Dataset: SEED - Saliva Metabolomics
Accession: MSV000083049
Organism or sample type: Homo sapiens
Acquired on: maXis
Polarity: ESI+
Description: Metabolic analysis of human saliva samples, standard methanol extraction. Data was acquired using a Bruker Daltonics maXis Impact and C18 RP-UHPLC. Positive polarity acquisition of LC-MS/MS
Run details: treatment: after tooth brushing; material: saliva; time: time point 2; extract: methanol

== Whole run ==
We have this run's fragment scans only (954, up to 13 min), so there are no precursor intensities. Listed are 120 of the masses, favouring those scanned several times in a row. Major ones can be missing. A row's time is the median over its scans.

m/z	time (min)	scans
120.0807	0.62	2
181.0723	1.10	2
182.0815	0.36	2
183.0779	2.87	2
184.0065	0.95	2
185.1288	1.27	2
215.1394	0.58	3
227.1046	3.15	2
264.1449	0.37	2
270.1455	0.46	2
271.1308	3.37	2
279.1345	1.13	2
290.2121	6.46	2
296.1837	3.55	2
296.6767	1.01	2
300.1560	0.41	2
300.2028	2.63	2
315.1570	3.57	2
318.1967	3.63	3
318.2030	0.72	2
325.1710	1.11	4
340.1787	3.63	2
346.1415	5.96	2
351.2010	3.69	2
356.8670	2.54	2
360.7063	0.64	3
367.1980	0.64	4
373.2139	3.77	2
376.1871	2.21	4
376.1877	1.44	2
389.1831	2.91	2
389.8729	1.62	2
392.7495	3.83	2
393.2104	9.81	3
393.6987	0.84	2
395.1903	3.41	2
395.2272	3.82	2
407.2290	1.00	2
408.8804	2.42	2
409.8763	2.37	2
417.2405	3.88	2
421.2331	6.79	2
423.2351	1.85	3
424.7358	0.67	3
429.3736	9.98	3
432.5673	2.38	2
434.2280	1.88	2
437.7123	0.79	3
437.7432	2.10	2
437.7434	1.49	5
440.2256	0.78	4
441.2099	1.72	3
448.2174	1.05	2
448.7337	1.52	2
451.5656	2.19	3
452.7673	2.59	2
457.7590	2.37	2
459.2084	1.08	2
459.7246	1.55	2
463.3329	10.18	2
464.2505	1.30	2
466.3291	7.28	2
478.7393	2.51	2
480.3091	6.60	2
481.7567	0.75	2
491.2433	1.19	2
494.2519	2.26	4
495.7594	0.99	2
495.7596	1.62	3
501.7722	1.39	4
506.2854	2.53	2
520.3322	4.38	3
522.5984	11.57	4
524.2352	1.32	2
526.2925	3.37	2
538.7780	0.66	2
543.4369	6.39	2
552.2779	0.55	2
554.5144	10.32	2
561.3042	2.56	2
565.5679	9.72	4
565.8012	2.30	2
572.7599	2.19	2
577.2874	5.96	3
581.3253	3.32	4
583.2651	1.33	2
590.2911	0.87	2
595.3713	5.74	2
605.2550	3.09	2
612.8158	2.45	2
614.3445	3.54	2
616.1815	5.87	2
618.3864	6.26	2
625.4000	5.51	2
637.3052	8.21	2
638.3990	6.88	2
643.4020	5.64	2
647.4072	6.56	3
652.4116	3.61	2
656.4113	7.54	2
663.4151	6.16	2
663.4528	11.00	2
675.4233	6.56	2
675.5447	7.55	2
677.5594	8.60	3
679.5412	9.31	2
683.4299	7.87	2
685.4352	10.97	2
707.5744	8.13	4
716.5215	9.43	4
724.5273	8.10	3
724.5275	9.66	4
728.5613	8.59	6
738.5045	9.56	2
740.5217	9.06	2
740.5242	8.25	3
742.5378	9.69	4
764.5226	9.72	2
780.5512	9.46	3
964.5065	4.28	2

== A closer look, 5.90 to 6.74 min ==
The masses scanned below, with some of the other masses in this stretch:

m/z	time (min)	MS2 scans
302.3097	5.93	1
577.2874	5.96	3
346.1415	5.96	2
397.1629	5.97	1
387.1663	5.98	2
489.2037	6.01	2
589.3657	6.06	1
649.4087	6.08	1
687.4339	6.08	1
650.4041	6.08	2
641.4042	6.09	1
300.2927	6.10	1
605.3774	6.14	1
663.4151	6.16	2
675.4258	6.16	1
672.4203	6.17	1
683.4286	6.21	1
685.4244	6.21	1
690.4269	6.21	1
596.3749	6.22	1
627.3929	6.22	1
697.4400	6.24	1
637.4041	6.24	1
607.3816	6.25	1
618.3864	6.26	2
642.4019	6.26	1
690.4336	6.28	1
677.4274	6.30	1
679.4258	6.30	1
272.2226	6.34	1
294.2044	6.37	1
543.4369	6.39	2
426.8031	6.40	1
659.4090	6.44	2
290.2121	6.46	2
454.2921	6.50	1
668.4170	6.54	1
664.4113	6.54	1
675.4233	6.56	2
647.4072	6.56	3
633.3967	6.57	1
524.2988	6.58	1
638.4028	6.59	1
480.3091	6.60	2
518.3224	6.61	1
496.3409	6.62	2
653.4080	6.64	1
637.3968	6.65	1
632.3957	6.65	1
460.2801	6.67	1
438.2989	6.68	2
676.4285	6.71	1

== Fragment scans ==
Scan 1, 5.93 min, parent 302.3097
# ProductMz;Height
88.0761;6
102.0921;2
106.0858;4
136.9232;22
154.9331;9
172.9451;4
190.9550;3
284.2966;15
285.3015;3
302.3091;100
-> By mass alone: 102.0921 C5H12NO+, 88.0761 C4H10NO+.

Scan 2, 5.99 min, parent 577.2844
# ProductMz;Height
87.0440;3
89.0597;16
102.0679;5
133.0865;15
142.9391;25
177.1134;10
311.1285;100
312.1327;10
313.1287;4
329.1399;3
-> By mass alone: 89.0597 C4H9O2+.

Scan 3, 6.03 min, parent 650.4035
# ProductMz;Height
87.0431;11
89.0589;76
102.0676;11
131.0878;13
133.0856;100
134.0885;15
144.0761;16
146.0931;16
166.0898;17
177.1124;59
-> Ion formula probably C32H61NO10P+.
Annotated peaks:
- 87.0431: C4H7O2+
- 89.0589: C4H9O2+

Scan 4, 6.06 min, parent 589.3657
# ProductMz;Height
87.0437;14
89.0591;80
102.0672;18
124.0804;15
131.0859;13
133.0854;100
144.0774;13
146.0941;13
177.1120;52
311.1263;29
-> Likely formula C24H49N3O12 ([M+NH4]+, ion C24H53N4O12+).
Annotated peaks:
- 87.0437: C4H7O2+
- 89.0591: C4H9O2+
- 131.0859: C10H11+
- 144.0774: C5H10N3O2+
Structure candidates for C24H49N3O12 [M+NH4]+, most likely first:
- 0.44 [N-]=[N+]=NCCOCCOCCOCCOCCOCCOCCOCCOCCOCCOCCOCCO
- 0.56 something else

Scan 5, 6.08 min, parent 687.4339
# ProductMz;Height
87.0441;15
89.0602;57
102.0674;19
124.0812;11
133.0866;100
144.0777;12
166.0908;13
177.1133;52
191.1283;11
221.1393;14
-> By mass alone: 89.0602 C4H9O2+, 87.0441 C4H7O2+.

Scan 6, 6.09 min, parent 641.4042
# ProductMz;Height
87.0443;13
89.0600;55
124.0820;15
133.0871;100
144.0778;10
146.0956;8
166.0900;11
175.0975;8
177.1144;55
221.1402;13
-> By mass alone: 146.0956 C10H12N+, 89.0600 C4H9O2+, 87.0443 C4H7O2+.

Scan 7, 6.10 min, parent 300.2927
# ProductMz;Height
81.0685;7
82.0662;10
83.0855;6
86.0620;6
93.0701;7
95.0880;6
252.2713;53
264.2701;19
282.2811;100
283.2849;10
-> Precursor loses H2O to 282.2811, 2 H2O to 264.2701. By mass alone: 93.0701 C7H9+, 83.0855 C6H11+.

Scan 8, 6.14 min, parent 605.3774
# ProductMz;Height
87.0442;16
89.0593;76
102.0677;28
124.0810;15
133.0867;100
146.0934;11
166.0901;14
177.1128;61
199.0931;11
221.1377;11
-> By mass alone: 89.0593 C4H9O2+, 87.0442 C4H7O2+.

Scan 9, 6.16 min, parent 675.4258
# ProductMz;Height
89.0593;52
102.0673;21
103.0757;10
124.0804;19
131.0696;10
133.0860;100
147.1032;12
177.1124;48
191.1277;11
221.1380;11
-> By mass alone: 103.0757 C5H11O2+, 89.0593 C4H9O2+.

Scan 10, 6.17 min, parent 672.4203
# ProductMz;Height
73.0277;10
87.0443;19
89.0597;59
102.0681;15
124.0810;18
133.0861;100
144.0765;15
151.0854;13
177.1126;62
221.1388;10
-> By mass alone: 144.0765 C5H10N3O2+, 89.0597 C4H9O2+, 87.0443 C4H7O2+, 73.0277 C3H5O2+.

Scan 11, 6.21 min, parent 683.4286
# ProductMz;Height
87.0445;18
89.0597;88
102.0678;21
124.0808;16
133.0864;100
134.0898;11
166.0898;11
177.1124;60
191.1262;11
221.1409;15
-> By mass alone: 89.0597 C4H9O2+, 87.0445 C4H7O2+.

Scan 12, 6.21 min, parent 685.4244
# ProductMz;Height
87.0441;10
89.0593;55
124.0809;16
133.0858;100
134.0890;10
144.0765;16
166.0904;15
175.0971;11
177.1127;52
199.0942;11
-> By mass alone: 144.0765 C5H10N3O2+, 89.0593 C4H9O2+, 87.0441 C4H7O2+.

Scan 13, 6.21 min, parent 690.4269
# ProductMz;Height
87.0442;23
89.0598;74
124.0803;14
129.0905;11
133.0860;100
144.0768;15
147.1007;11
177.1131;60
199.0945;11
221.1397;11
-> By mass alone: 144.0768 C5H10N3O2+, 89.0598 C4H9O2+, 87.0442 C4H7O2+.

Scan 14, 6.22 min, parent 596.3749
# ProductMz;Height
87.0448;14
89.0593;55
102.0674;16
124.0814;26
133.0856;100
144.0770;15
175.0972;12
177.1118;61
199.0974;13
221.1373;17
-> By mass alone: 89.0593 C4H9O2+, 87.0448 C4H7O2+.

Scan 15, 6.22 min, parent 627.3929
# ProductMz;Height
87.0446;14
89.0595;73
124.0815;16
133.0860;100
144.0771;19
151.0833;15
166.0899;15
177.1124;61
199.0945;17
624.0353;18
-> By mass alone: 89.0595 C4H9O2+, 87.0446 C4H7O2+.

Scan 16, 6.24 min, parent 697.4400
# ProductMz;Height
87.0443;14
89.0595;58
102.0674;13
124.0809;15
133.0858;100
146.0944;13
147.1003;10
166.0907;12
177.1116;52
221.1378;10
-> By mass alone: 89.0595 C4H9O2+, 87.0443 C4H7O2+.

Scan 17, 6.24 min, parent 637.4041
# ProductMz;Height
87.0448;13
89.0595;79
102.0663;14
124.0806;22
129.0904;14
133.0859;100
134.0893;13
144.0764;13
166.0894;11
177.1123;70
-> By mass alone: 144.0764 C5H10N3O2+, 102.0663 C3H8N3O+, 89.0595 C4H9O2+, 87.0448 C4H7O2+.

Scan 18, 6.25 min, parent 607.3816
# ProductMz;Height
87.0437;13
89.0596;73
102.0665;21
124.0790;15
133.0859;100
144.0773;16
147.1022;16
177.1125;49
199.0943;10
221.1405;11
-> By mass alone: 147.1022 C7H15O3+, 89.0596 C4H9O2+, 87.0437 C4H7O2+.

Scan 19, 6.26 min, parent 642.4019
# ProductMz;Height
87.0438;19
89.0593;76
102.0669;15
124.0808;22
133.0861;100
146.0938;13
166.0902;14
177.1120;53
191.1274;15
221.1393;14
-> By mass alone: 89.0593 C4H9O2+, 87.0438 C4H7O2+.

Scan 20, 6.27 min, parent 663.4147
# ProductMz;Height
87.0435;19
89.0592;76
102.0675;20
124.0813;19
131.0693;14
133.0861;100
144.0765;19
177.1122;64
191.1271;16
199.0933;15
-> By mass alone: 144.0765 C5H10N3O2+, 89.0592 C4H9O2+, 87.0435 C4H7O2+.

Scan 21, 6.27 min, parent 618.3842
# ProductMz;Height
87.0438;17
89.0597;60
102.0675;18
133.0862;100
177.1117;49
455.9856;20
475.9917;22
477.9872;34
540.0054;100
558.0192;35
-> By mass alone: 89.0597 C4H9O2+, 87.0438 C4H7O2+.

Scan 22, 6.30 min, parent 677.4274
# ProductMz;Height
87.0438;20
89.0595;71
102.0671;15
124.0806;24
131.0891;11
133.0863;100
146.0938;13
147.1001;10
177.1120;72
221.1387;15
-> By mass alone: 89.0595 C4H9O2+, 87.0438 C4H7O2+.

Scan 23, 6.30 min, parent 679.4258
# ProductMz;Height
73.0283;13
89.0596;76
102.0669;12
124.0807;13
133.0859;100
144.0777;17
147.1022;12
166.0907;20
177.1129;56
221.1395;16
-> By mass alone: 147.1022 C7H15O3+, 89.0596 C4H9O2+, 73.0283 C3H5O2+.

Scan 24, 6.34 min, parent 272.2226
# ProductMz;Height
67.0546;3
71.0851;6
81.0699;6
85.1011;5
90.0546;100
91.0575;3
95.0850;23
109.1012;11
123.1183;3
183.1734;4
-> The ion is C15H30NO3+.
Annotated peaks:
- 71.0851: C5H11+
- 81.0699: C6H9+
- 85.1011: C6H13+
- 90.0546: C3H8NO2+
- 95.0850: C7H11+
- 109.1012: C8H13+

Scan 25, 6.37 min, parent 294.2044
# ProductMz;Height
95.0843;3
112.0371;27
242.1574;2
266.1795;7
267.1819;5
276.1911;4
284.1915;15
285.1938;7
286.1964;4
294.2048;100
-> [M+Na]+ of C15H29NO3; probably N-Dodecanoyl-N-methylglycine, CCCCCCCCCCCC(=O)N(C)CC(=O)O or a near isomer.

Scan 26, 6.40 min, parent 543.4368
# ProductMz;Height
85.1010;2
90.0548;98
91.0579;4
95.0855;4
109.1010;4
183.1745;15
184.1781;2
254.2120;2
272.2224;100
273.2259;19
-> Elutes with scan 25, and the two masses fit one molecule, C15H29NO3, as [M+Na]+ there and [2M+H]+ here. That would make the ion C30H59N2O6+.
Annotated peaks:
- 90.0548: C3H8NO2+
- 183.1745: C12H23O+
- 272.2224: C15H30NO3+

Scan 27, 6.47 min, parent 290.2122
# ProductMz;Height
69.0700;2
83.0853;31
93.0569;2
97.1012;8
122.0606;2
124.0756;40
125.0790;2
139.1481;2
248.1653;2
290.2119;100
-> [M+H]+ of C18H27NO2, probably Acoltremon, COc1ccc(NC(=O)C2CC(C)CCC2C(C)C)cc1. Likely class: Benzene and substituted derivatives.
Annotated peaks:
- 69.0700: C5H9+
- 83.0853: C6H11+
- 97.1012: C7H13+
- 122.0606: C7H8NO+ (*Nc1ccc(OC)cc1)
- 124.0756: C7H10NO+ (*Nc1ccc(OC)cc1)
- 139.1481: C10H19+ (*C1CC(C)CCC1C(C)C)
- 248.1653: C15H22NO2+ (C3H6 lost)
- 290.2119: precursor
Structure candidates for C18H27NO2 [M+H]+, most likely first:
- 0.84 Acoltremon, COc1ccc(NC(=O)C2CC(C)CCC2C(C)C)cc1
- 0.16 something else

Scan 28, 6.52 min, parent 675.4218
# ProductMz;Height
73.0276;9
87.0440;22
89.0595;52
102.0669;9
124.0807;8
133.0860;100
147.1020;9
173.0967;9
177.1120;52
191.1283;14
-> By mass alone: 147.1020 C7H15O3+, 89.0595 C4H9O2+, 87.0440 C4H7O2+, 73.0276 C3H5O2+.

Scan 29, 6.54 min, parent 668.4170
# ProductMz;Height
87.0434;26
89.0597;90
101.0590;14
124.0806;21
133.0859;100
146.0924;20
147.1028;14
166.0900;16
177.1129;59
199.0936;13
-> By mass alone: 146.0924 C5H12N3O2+, 89.0597 C4H9O2+, 87.0434 C4H7O2+.

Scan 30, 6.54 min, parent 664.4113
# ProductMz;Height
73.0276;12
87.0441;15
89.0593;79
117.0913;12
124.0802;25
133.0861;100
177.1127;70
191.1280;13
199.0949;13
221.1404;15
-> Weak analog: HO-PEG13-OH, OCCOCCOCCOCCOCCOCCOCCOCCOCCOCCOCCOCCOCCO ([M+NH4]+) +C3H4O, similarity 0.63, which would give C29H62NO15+. By mass alone: 117.0913 C6H13O2+, 89.0593 C4H9O2+, 87.0441 C4H7O2+, 73.0276 C3H5O2+.

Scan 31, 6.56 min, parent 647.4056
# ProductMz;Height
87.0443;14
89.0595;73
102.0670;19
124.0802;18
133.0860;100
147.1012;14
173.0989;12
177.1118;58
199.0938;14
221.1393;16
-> By mass alone: 89.0595 C4H9O2+, 87.0443 C4H7O2+.

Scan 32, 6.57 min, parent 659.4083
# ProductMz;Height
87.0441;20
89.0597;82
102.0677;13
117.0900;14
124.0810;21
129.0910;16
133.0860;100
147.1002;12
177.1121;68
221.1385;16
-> By mass alone: 129.0910 C7H13O2+, 89.0597 C4H9O2+, 87.0441 C4H7O2+.

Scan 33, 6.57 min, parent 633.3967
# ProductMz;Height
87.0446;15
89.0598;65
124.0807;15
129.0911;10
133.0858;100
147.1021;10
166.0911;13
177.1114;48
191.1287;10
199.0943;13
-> By mass alone: 147.1021 C7H15O3+, 129.0911 C7H13O2+, 89.0598 C4H9O2+, 87.0446 C4H7O2+.

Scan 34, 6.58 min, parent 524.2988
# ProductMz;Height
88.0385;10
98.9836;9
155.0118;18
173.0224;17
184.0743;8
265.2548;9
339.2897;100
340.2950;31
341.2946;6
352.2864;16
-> Tentatively the lipid LPS 18:1 (C24H46NO9P, [M+H]+).
Annotated peaks:
- 88.0385: C3H6NO2+
- 98.9836: H4O4P+
- 184.0743: C5H15NO4P+
- 339.2897: C21H39O3+
- 352.2864: C21H38NO3+

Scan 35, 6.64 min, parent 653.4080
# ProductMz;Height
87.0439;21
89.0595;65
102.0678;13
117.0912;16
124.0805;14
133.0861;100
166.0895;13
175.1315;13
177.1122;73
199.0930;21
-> By mass alone: 117.0912 C6H13O2+, 89.0595 C4H9O2+, 87.0439 C4H7O2+.

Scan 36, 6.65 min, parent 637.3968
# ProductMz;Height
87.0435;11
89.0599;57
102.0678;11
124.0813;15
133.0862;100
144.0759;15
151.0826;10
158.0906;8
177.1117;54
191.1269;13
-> Ion formula probably C35H57O10+.
Annotated peaks:
- 87.0435: C4H7O2+
- 191.1269: C9H19O4+

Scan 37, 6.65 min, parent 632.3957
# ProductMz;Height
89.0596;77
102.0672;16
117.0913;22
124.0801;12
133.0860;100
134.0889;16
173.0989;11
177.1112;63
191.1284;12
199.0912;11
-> By mass alone: 117.0913 C6H13O2+, 89.0596 C4H9O2+.

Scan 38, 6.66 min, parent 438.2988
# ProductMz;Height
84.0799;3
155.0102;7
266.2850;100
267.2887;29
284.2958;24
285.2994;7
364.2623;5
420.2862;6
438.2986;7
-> C21H44NO6P, seen as [M+H]+: LPE O-16:1. (ether lysophosphatidylethanolamine).
Annotated peaks:
- 84.0799: C5H10N+
- 155.0102: C3H8O5P+
- 266.2850: C18H36N+
- 284.2958: C18H38NO+
- 364.2623: C18H39NO4P+ (C3H6O2 lost)
- 420.2862: C21H43NO5P+ (H2O lost)
- 438.2986: precursor

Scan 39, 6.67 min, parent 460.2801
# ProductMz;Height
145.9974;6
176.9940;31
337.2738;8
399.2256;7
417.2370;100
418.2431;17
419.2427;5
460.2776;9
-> Comes out with scan 38, and the two masses fit one molecule, C21H44NO6P, as [M+H]+ there and [M+Na]+ here. Tentatively the lipid LPE O-16:1 (C21H44NO6P, [M+Na]+).
Annotated peaks:
- 145.9974: C2H6NNaO3P+
- 399.2256: C19H37NaO5P+ (C2H7NO lost)
- 417.2370: C19H39NaO6P+ (C2H5N lost)
- 460.2776: precursor

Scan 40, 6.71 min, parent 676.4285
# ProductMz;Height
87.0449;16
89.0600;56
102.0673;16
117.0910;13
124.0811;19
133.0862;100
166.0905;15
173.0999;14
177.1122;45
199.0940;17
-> By mass alone: 117.0910 C6H13O2+, 89.0600 C4H9O2+, 87.0449 C4H7O2+.

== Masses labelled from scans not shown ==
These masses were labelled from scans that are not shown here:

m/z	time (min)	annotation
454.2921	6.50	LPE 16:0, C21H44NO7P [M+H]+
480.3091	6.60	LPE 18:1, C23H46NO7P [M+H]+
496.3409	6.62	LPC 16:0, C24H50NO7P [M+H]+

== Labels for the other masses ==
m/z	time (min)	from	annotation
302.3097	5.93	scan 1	not assigned
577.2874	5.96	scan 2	not assigned
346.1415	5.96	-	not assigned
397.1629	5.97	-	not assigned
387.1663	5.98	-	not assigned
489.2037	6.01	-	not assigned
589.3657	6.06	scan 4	probably C24H49N3O12 [M+NH4]+
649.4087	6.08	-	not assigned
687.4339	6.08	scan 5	not assigned
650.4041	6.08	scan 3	tentatively C32H61NO10P+
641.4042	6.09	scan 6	not assigned
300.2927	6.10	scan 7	not assigned
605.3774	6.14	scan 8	not assigned
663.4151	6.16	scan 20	not assigned
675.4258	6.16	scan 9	not assigned
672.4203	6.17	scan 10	not assigned
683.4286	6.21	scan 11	not assigned
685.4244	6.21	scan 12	not assigned
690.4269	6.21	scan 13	not assigned
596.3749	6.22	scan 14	not assigned
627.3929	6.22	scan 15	not assigned
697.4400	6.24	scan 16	not assigned
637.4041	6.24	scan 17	not assigned
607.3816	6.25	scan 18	not assigned
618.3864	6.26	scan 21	not assigned
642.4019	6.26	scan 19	not assigned
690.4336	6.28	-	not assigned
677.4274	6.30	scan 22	not assigned
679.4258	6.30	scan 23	not assigned
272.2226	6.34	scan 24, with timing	probably [M+H]+ of the molecule that gives 294.2044 (likely N-Dodecanoyl-N-methylglycine or an isomer), usually a lab contaminant
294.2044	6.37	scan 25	likely N-Dodecanoyl-N-methylglycine or an isomer, C15H29NO3 [M+Na]+, usually a lab contaminant
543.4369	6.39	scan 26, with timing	probably [2M+H]+ of the molecule that gives 294.2044 (likely N-Dodecanoyl-N-methylglycine or an isomer), usually a lab contaminant
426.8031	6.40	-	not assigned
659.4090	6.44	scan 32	not assigned
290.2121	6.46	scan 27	likely Acoltremon, C18H27NO2 [M+H]+
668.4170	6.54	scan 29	not assigned
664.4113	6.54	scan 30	not assigned
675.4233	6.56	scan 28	not assigned
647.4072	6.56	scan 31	not assigned
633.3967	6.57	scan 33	not assigned
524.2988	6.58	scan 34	tentatively LPS 18:1, C24H46NO9P [M+H]+
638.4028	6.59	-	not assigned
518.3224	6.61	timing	probably [M+Na]+ of the molecule that gives 496.3409 (LPC 16:0)
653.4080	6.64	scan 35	not assigned
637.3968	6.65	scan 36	tentatively C35H57O10+
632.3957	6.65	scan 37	not assigned
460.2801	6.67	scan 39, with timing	probably [M+Na]+ of the molecule that gives 438.2989 (putatively LPE O-16:1)
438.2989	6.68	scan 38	putatively LPE O-16:1, C21H44NO6P [M+H]+
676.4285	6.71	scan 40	not assigned

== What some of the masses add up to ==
- At 6.37 min, 3 masses probably come from one molecule, likely N-Dodecanoyl-N-methylglycine or an isomer (C15H29NO3), usually a lab contaminant: 294.2044 [M+Na]+, 272.2226 [M+H]+ and 543.4369 [2M+H]+.
- At 6.62 min, 2 masses probably come from one molecule, LPC 16:0 (C24H50NO7P): 496.3409 [M+H]+ and 518.3224 [M+Na]+.
- At 6.68 min, 2 masses probably come from one molecule, putatively LPE O-16:1 (C21H44NO6P): 438.2989 [M+H]+ and 460.2801 [M+Na]+.